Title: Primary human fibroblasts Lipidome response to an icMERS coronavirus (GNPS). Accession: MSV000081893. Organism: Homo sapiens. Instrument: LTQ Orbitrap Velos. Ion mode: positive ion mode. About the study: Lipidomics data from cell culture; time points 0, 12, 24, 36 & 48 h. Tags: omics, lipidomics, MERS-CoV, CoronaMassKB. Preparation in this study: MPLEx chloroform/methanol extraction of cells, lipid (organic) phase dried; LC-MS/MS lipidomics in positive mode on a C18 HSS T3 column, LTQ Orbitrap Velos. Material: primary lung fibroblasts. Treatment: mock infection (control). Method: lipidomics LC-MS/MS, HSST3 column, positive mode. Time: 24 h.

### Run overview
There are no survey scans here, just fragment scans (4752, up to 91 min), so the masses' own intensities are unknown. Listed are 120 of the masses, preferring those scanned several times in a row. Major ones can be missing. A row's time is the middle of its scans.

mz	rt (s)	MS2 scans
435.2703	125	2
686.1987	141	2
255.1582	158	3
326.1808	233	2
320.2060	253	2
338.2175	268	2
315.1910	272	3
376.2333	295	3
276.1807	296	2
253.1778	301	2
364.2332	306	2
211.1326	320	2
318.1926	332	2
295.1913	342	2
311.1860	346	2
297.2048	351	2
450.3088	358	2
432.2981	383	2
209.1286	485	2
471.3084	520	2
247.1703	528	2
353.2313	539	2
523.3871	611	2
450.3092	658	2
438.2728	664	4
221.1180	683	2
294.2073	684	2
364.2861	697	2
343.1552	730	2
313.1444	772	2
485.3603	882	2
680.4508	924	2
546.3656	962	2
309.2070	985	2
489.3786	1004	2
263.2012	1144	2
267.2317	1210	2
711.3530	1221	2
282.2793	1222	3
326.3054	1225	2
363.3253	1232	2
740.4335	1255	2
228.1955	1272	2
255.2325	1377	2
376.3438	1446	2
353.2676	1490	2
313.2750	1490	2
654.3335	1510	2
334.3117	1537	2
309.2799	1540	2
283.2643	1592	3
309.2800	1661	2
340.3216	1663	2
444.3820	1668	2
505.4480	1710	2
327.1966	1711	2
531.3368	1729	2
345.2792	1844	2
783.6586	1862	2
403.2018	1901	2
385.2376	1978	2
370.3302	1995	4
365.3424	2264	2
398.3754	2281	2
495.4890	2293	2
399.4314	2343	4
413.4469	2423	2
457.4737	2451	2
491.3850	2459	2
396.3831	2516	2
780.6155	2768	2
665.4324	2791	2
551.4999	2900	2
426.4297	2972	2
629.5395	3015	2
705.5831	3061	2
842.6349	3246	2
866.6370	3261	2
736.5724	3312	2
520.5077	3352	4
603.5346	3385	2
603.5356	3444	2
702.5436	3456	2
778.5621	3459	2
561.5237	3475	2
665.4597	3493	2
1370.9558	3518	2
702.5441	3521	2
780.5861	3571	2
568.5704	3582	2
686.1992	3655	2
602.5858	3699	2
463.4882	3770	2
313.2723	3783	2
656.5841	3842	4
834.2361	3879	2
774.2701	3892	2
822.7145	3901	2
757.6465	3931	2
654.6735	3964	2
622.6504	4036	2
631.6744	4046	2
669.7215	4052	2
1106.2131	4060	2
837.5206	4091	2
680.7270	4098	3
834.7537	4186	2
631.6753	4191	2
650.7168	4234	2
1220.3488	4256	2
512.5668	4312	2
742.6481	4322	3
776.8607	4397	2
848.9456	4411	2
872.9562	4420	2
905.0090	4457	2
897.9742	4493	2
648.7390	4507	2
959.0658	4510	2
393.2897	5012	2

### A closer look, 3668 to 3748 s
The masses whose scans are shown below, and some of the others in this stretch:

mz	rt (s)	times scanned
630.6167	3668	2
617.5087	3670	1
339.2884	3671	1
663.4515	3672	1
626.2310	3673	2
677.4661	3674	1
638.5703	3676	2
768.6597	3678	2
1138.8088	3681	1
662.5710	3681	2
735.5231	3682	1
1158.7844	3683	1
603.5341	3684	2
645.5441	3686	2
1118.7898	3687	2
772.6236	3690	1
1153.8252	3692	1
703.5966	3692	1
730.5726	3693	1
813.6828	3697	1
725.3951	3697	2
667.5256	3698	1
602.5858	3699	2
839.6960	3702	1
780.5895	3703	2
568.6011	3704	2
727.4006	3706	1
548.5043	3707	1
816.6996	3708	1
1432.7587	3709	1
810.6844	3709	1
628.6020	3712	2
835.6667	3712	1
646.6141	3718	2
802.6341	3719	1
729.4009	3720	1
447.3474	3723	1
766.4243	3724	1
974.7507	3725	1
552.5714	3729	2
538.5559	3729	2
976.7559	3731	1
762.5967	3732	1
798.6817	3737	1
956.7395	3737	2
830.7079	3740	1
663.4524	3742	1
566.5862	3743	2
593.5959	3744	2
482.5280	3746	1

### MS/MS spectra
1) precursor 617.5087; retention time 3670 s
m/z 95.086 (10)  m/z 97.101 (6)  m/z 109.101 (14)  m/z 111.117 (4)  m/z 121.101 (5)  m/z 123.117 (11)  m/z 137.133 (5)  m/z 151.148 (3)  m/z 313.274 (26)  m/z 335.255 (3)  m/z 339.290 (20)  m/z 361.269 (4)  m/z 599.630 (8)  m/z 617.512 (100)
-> Ion formula probably C37H70NaO5+.
Annotated peaks: 95.086: C7H11+ | 97.101: C7H13+ | 109.101: C8H13+ | 111.117: C8H15+ | 121.101: C9H13+ | 123.117: C9H15+ | 137.133: C10H17+ | 151.148: C11H19+ | 313.274: C19H37O3+ | 335.255: C19H36NaO3+ | 361.269: C21H38NaO3+ | 617.512: precursor

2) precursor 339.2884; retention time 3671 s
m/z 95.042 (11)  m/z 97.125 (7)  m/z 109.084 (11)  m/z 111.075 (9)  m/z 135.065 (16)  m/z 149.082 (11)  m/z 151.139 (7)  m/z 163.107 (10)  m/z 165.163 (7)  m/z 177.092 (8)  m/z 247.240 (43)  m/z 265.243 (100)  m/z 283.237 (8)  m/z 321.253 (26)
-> Ion formula probably C21H39O3+. A better scan would help confirm this. Some main peaks are unassigned, so the spectrum may be mixed.

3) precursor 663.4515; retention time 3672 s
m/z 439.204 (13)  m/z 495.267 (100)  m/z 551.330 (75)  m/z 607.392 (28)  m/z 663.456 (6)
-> Likely Tris(2,4-di-tert-butylphenyl)phosphate, CC(C)(C)c1ccc(OP(=O)(Oc2ccc(C(C)(C)C)cc2C(C)(C)C)Oc2ccc(C(C)(C)C)cc2C(C)(C)C)c(C(C)(C)C)c1 or a close isomer (C42H63O4P, [M+H]+). Class: Organic phosphoric acids and derivatives.
Annotated peaks: 439.204: C26H32O4P+ | 495.267: C30H40O4P+ | 551.330: C34H48O4P+ | 607.392: C38H56O4P+ loss of C4H8 | 663.456: precursor
Candidates for C42H63O4P [M+H]+, with the chance of each: 0.40 Tris(2,4-di-tert-butylphenyl)phosphate, CC(C)(C)c1ccc(OP(=O)(Oc2ccc(C(C)(C)C)cc2C(C)(C)C)Oc2ccc(C(C)(C)C)cc2C(C)(C)C)c(C(C)(C)C)c1 | 0.04 tris(3,5-ditert-butylphenyl) phosphate, CC(C)(C)c1cc(OP(=O)(Oc2cc(C(C)(C)C)cc(C(C)(C)C)c2)Oc2cc(C(C)(C)C)cc(C(C)(C)C)c2)cc(C(C)(C)C)c1 | 0.56 other

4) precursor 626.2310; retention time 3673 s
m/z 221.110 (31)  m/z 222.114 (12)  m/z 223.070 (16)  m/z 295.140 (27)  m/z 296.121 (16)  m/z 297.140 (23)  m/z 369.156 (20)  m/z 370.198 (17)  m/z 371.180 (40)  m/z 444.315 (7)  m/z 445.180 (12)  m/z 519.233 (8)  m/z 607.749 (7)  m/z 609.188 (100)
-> Reads as siloxane background ion. A better scan would help confirm this.

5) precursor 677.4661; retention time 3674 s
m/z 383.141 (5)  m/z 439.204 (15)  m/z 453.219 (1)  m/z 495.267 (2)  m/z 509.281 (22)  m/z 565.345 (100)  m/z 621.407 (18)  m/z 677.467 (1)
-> Ion formula probably C43H66O4P+.
Annotated peaks: 383.141: C22H24O4P+ | 439.204: C26H32O4P+ | 509.281: C31H42O4P+ | 565.345: C35H50O4P+ | 621.407: C39H58O4P+ loss of C4H8 | 677.467: precursor

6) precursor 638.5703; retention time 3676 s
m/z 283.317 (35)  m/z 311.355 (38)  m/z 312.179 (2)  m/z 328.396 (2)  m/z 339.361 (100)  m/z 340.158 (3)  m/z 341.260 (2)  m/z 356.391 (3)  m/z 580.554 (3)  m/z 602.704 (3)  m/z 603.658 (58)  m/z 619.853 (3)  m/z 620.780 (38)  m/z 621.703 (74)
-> Ion formula probably C39H76NO5+. A better scan would help confirm this.

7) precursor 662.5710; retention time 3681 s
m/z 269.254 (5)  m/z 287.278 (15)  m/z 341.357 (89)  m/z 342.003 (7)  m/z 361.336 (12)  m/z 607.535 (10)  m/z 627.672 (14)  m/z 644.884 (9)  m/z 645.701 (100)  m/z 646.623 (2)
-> Ion formula C41H76NO5+; adduct and structure open. A better scan would help confirm this. Some main peaks are unassigned, so the spectrum may be mixed.

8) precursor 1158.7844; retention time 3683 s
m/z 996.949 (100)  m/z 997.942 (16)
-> Ion formula probably C60H113NNaO18+. A better scan would help confirm this.

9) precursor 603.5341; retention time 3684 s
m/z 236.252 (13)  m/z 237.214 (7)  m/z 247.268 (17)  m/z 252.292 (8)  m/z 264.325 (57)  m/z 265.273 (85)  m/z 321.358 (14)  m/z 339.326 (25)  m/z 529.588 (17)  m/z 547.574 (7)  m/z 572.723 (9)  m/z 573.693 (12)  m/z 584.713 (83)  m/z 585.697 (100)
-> Ion formula C39H71O4+; adduct and structure open. A better scan would help confirm this. Some main peaks are unassigned, so the spectrum may be mixed.

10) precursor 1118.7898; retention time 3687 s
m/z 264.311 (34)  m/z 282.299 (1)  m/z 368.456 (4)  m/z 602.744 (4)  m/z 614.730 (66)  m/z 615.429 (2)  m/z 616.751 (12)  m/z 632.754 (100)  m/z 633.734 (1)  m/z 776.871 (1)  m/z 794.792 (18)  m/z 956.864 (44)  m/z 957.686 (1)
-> Ion formula C60H112NO17+; adduct and structure open. A better scan would help confirm this. Some main peaks are unassigned, so the spectrum may be mixed.

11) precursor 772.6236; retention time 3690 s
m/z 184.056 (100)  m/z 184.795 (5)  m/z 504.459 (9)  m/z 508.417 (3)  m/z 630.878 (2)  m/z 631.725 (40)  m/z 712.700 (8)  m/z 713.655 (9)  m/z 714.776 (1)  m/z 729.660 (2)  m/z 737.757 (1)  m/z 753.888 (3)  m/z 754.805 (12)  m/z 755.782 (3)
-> Ion formula probably C44H87NO7P+. Some main peaks are unassigned, so the spectrum may be mixed.

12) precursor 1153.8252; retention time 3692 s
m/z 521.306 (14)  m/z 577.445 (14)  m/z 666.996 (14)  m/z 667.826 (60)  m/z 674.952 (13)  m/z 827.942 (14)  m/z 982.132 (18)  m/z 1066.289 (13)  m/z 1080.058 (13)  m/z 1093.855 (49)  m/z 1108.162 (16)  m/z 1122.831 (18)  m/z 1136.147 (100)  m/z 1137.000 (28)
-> Ion formula probably C60H117N2O18+. This ion alone may not settle the call. Some main peaks are unassigned, so the spectrum may be mixed.

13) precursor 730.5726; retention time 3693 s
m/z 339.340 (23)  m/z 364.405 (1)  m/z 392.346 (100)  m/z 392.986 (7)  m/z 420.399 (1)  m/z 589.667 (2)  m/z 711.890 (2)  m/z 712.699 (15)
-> Ion formula probably C41H81NO7P+. Class: Glycerophospholipids. A better scan would help confirm this.

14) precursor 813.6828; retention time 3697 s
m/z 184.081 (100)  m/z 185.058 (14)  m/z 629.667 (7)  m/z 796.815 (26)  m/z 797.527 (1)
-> Ion formula probably C47H94N2O6P+. A better scan would help confirm this.

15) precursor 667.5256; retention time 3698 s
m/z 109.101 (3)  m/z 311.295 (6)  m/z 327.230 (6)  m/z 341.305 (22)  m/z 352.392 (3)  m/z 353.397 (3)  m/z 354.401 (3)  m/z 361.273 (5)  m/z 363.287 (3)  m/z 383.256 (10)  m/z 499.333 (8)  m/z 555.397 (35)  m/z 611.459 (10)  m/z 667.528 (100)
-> Ion formula C41H72NaO5+; adduct and structure open.

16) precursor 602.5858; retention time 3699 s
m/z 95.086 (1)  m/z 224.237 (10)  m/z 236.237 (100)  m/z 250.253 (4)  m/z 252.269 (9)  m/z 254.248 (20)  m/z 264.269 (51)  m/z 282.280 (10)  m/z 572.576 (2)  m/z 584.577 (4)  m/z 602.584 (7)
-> [M+H-H2O]+ of Cer 40:2;O2, C40H77NO3 (rule-based lipid annotation).
Annotated peaks: 224.237: C15H30N+ | 236.237: C16H30N+ | 250.253: C17H32N+ | 252.269: C17H34N+ | 254.248: C16H32NO+ | 264.269: C18H34N+ | 282.280: C18H36NO+ | 602.584: precursor

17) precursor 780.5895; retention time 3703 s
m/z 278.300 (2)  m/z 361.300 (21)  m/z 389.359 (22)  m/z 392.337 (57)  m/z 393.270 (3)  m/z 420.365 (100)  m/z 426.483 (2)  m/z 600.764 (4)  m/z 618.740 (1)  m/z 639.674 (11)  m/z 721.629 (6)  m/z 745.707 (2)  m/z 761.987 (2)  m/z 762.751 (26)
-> Ion formula probably C45H83NO7P+.
Annotated peaks: 420.365: C30H46N+

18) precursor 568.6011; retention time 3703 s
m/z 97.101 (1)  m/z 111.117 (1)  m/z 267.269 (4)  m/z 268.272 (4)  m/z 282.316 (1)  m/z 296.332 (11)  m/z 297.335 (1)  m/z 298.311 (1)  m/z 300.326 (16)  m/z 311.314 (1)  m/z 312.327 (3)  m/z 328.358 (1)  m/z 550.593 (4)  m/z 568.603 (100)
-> Ion formula probably C37H78NO2+. A better scan would help confirm this.
Annotated peaks: 97.101: C7H13+ | 111.117: C8H15+ | 267.269: C18H35O+ | 282.316: C19H40N+ | 296.332: C20H42N+ | 298.311: C19H40NO+ | 300.326: C19H42NO+ | 312.327: C20H42NO+ | 550.593: C37H76NO+ loss of H2O | 568.603: precursor

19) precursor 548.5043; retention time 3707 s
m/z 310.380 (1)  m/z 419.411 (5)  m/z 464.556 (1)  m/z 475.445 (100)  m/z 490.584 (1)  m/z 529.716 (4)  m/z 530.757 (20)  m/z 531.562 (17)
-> Ion formula probably C35H66NO3+. A better scan would help confirm this. Some main peaks are unassigned, so the spectrum may be mixed.

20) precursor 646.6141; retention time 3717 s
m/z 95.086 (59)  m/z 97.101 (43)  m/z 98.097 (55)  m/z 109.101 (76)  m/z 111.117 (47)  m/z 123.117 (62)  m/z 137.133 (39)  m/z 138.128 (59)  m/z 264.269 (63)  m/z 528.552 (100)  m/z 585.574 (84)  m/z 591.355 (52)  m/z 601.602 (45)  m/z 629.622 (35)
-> Ion formula probably C42H80NO3+. A better scan would help confirm this.
Annotated peaks: 95.086: C7H11+ | 97.101: C7H13+ | 109.101: C8H13+ | 111.117: C8H15+ | 123.117: C9H15+ | 137.133: C10H17+ | 264.269: C18H34N+ | 528.552: C37H70N+

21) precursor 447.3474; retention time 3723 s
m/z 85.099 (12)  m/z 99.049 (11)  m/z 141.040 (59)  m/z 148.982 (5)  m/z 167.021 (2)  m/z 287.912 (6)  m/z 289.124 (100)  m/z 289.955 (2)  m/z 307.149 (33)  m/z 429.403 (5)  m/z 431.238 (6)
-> Ion formula probably C28H47O4+. Some main peaks are unassigned, so the spectrum may be mixed.

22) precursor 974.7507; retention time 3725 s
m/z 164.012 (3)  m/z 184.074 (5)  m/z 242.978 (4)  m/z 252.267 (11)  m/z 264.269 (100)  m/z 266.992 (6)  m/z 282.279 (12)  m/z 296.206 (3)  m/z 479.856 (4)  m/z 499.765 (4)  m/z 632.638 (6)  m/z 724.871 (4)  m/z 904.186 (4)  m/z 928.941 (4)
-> C54H104NO13+; most likely C54H103NO13 as [M+H]+. No structure assigned.
Annotated peaks: 264.269: C18H34N+ | 282.279: C18H36NO+ | 632.638: C42H82NO2+

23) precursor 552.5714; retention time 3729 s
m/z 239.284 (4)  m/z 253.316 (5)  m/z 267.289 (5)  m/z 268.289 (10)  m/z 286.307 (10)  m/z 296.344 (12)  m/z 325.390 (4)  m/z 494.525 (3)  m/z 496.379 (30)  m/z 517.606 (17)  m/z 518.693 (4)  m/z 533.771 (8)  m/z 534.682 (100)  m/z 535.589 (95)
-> Ion formula probably C36H74NO2+. A better scan would help confirm this.

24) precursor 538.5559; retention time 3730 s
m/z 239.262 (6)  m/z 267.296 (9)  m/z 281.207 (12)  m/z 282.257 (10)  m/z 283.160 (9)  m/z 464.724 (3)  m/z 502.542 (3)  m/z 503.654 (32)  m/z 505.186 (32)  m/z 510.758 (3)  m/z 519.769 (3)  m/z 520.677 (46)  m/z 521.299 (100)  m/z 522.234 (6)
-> Ion formula probably C35H72NO2+. A better scan would help confirm this. Some main peaks are unassigned, so the spectrum may be mixed.

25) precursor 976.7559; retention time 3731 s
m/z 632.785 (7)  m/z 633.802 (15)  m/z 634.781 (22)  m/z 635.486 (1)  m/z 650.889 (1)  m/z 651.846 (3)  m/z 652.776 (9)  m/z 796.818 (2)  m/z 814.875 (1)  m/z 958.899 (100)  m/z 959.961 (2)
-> Ion formula probably C54H104NO13+. What was isolated is the M+2 isotope of that ion.

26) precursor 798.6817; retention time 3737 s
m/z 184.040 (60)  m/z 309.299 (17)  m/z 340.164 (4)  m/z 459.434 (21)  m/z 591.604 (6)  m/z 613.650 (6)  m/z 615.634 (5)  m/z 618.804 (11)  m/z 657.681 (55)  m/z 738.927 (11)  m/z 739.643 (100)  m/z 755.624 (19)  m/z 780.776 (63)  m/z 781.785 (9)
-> Likely the lipid HexCer 41:1;O2 (C47H91NO8, [M+H]+). A better scan would help confirm this.
Annotated peaks: 184.040: C11H6NO2+ | 591.604: C40H79O2+ | 739.643: C45H87O7+ loss of C2H5NO

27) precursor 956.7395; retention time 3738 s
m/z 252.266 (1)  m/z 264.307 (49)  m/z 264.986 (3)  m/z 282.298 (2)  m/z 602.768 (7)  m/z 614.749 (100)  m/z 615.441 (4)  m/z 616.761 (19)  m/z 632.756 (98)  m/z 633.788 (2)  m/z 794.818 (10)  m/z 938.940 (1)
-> Ion formula C54H102NO12+; adduct and structure open. A better scan would help confirm this. Some main peaks are unassigned, so the spectrum may be mixed.

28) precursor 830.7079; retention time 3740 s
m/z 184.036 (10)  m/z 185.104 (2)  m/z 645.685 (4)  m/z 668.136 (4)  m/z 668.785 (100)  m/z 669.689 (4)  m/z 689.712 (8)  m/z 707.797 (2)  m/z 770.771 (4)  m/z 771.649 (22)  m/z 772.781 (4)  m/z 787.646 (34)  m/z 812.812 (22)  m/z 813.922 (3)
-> Ion formula probably C48H97NO7P+. A better scan would help confirm this. Some main peaks are unassigned, so the spectrum may be mixed.

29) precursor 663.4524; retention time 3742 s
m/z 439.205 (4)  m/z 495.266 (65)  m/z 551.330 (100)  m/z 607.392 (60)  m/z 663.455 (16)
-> Likely Tris(2,4-di-tert-butylphenyl)phosphate, CC(C)(C)c1ccc(OP(=O)(Oc2ccc(C(C)(C)C)cc2C(C)(C)C)Oc2ccc(C(C)(C)C)cc2C(C)(C)C)c(C(C)(C)C)c1 or a close isomer (C42H63O4P, [M+H]+). Class: Organic phosphoric acids and derivatives.
Annotated peaks: 495.266: C30H40O4P+ | 551.330: C34H48O4P+ | 607.392: C38H56O4P+ loss of C4H8 | 663.455: precursor
Candidates for C42H63O4P [M+H]+, with the chance of each: 0.40 Tris(2,4-di-tert-butylphenyl)phosphate, CC(C)(C)c1ccc(OP(=O)(Oc2ccc(C(C)(C)C)cc2C(C)(C)C)Oc2ccc(C(C)(C)C)cc2C(C)(C)C)c(C(C)(C)C)c1 | 0.04 tris(3,5-ditert-butylphenyl) phosphate, CC(C)(C)c1cc(OP(=O)(Oc2cc(C(C)(C)C)cc(C(C)(C)C)c2)Oc2cc(C(C)(C)C)cc(C(C)(C)C)c2)cc(C(C)(C)C)c1 | 0.56 other

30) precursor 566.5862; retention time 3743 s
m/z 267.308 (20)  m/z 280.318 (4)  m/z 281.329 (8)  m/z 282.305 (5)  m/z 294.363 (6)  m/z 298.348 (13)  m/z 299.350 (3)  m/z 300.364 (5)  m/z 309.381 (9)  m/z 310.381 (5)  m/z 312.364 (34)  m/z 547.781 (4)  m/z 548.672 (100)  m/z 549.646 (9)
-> Ion formula C37H76NO2+; adduct and structure open. A better scan would help confirm this.

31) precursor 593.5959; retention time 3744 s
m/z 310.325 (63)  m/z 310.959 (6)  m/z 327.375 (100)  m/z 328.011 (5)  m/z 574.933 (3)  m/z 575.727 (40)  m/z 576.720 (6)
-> Ion formula probably C38H77N2O2+.
Annotated peaks: 327.375: C21H47N2+

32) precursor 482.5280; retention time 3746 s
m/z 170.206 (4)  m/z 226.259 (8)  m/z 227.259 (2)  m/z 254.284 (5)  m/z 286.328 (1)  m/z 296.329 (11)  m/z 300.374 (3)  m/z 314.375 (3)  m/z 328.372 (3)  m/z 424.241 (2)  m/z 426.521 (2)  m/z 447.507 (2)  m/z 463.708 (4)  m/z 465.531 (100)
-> Ion formula probably C32H68NO+. A better scan would help confirm this.
Annotated peaks: 254.284: C17H36N+ | 296.329: C20H42N+

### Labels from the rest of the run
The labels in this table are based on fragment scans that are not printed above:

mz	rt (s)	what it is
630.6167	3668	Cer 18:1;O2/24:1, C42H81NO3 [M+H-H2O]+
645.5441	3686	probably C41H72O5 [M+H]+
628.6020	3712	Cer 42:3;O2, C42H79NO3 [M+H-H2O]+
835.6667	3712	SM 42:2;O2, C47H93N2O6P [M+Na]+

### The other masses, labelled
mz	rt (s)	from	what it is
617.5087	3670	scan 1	tentatively C37H70NaO5+
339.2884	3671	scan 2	tentatively C21H39O3+ (the spectrum may be mixed)
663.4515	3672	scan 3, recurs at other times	likely Tris(2,4-di-tert-butylphenyl)phosphate or an isomer, C42H63O4P [M+H]+, usually a lab contaminant (perhaps background, or a peak's tail)
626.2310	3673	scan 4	probably a siloxane background ion
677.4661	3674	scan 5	tentatively C43H66O4P+
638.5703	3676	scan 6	tentatively C39H76NO5+
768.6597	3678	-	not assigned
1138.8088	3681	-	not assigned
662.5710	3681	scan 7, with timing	probably [M+NH4]+ of the molecule that gives 645.5441 (C41H72O5)
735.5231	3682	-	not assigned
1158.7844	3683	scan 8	tentatively C60H113NNaO18+
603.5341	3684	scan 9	probably C39H71O4+ (the spectrum may be mixed)
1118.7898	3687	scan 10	probably C60H112NO17+ (the spectrum may be mixed)
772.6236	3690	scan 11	tentatively C44H87NO7P+ (the spectrum may be mixed)
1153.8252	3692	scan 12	tentatively C60H117N2O18+ (the spectrum may be mixed)
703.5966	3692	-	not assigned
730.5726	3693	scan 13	tentatively C41H81NO7P+
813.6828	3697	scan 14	tentatively C47H94N2O6P+
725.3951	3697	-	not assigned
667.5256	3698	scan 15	probably C41H72NaO5+
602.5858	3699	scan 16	Cer 40:2;O2, C40H77NO3 [M+H-H2O]+
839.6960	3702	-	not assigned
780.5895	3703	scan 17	tentatively C45H83NO7P+
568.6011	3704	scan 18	tentatively C37H78NO2+
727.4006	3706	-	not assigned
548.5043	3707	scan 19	tentatively C35H66NO3+ (the spectrum may be mixed)
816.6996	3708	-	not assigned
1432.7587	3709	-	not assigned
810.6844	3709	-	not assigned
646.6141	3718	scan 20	tentatively C42H80NO3+
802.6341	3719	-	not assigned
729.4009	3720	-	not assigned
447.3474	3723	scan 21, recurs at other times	tentatively C28H47O4+ (the spectrum may be mixed) (perhaps background, or a peak's tail)
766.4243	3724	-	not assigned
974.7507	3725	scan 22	probably C54H103NO13 [M+H]+
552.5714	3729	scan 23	tentatively C36H74NO2+
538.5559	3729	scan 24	tentatively C35H72NO2+ (the spectrum may be mixed)
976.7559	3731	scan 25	perhaps an isotope peak of C54H104NO13+
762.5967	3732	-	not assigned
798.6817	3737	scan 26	likely HexCer 41:1;O2, C47H91NO8 [M+H]+
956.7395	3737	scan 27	probably C54H102NO12+ (the spectrum may be mixed)
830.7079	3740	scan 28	tentatively C48H97NO7P+ (the spectrum may be mixed)
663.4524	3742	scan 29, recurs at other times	likely Tris(2,4-di-tert-butylphenyl)phosphate or an isomer, C42H63O4P [M+H]+, usually a lab contaminant (perhaps background, or a peak's tail)
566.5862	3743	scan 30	probably C37H76NO2+
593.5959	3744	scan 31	tentatively C38H77N2O2+
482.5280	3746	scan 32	tentatively C32H68NO+

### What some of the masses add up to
- At 3686 s, 2 masses probably come from one molecule, C41H72O5: 645.5441 [M+H]+ and 662.5710 [M+NH4]+.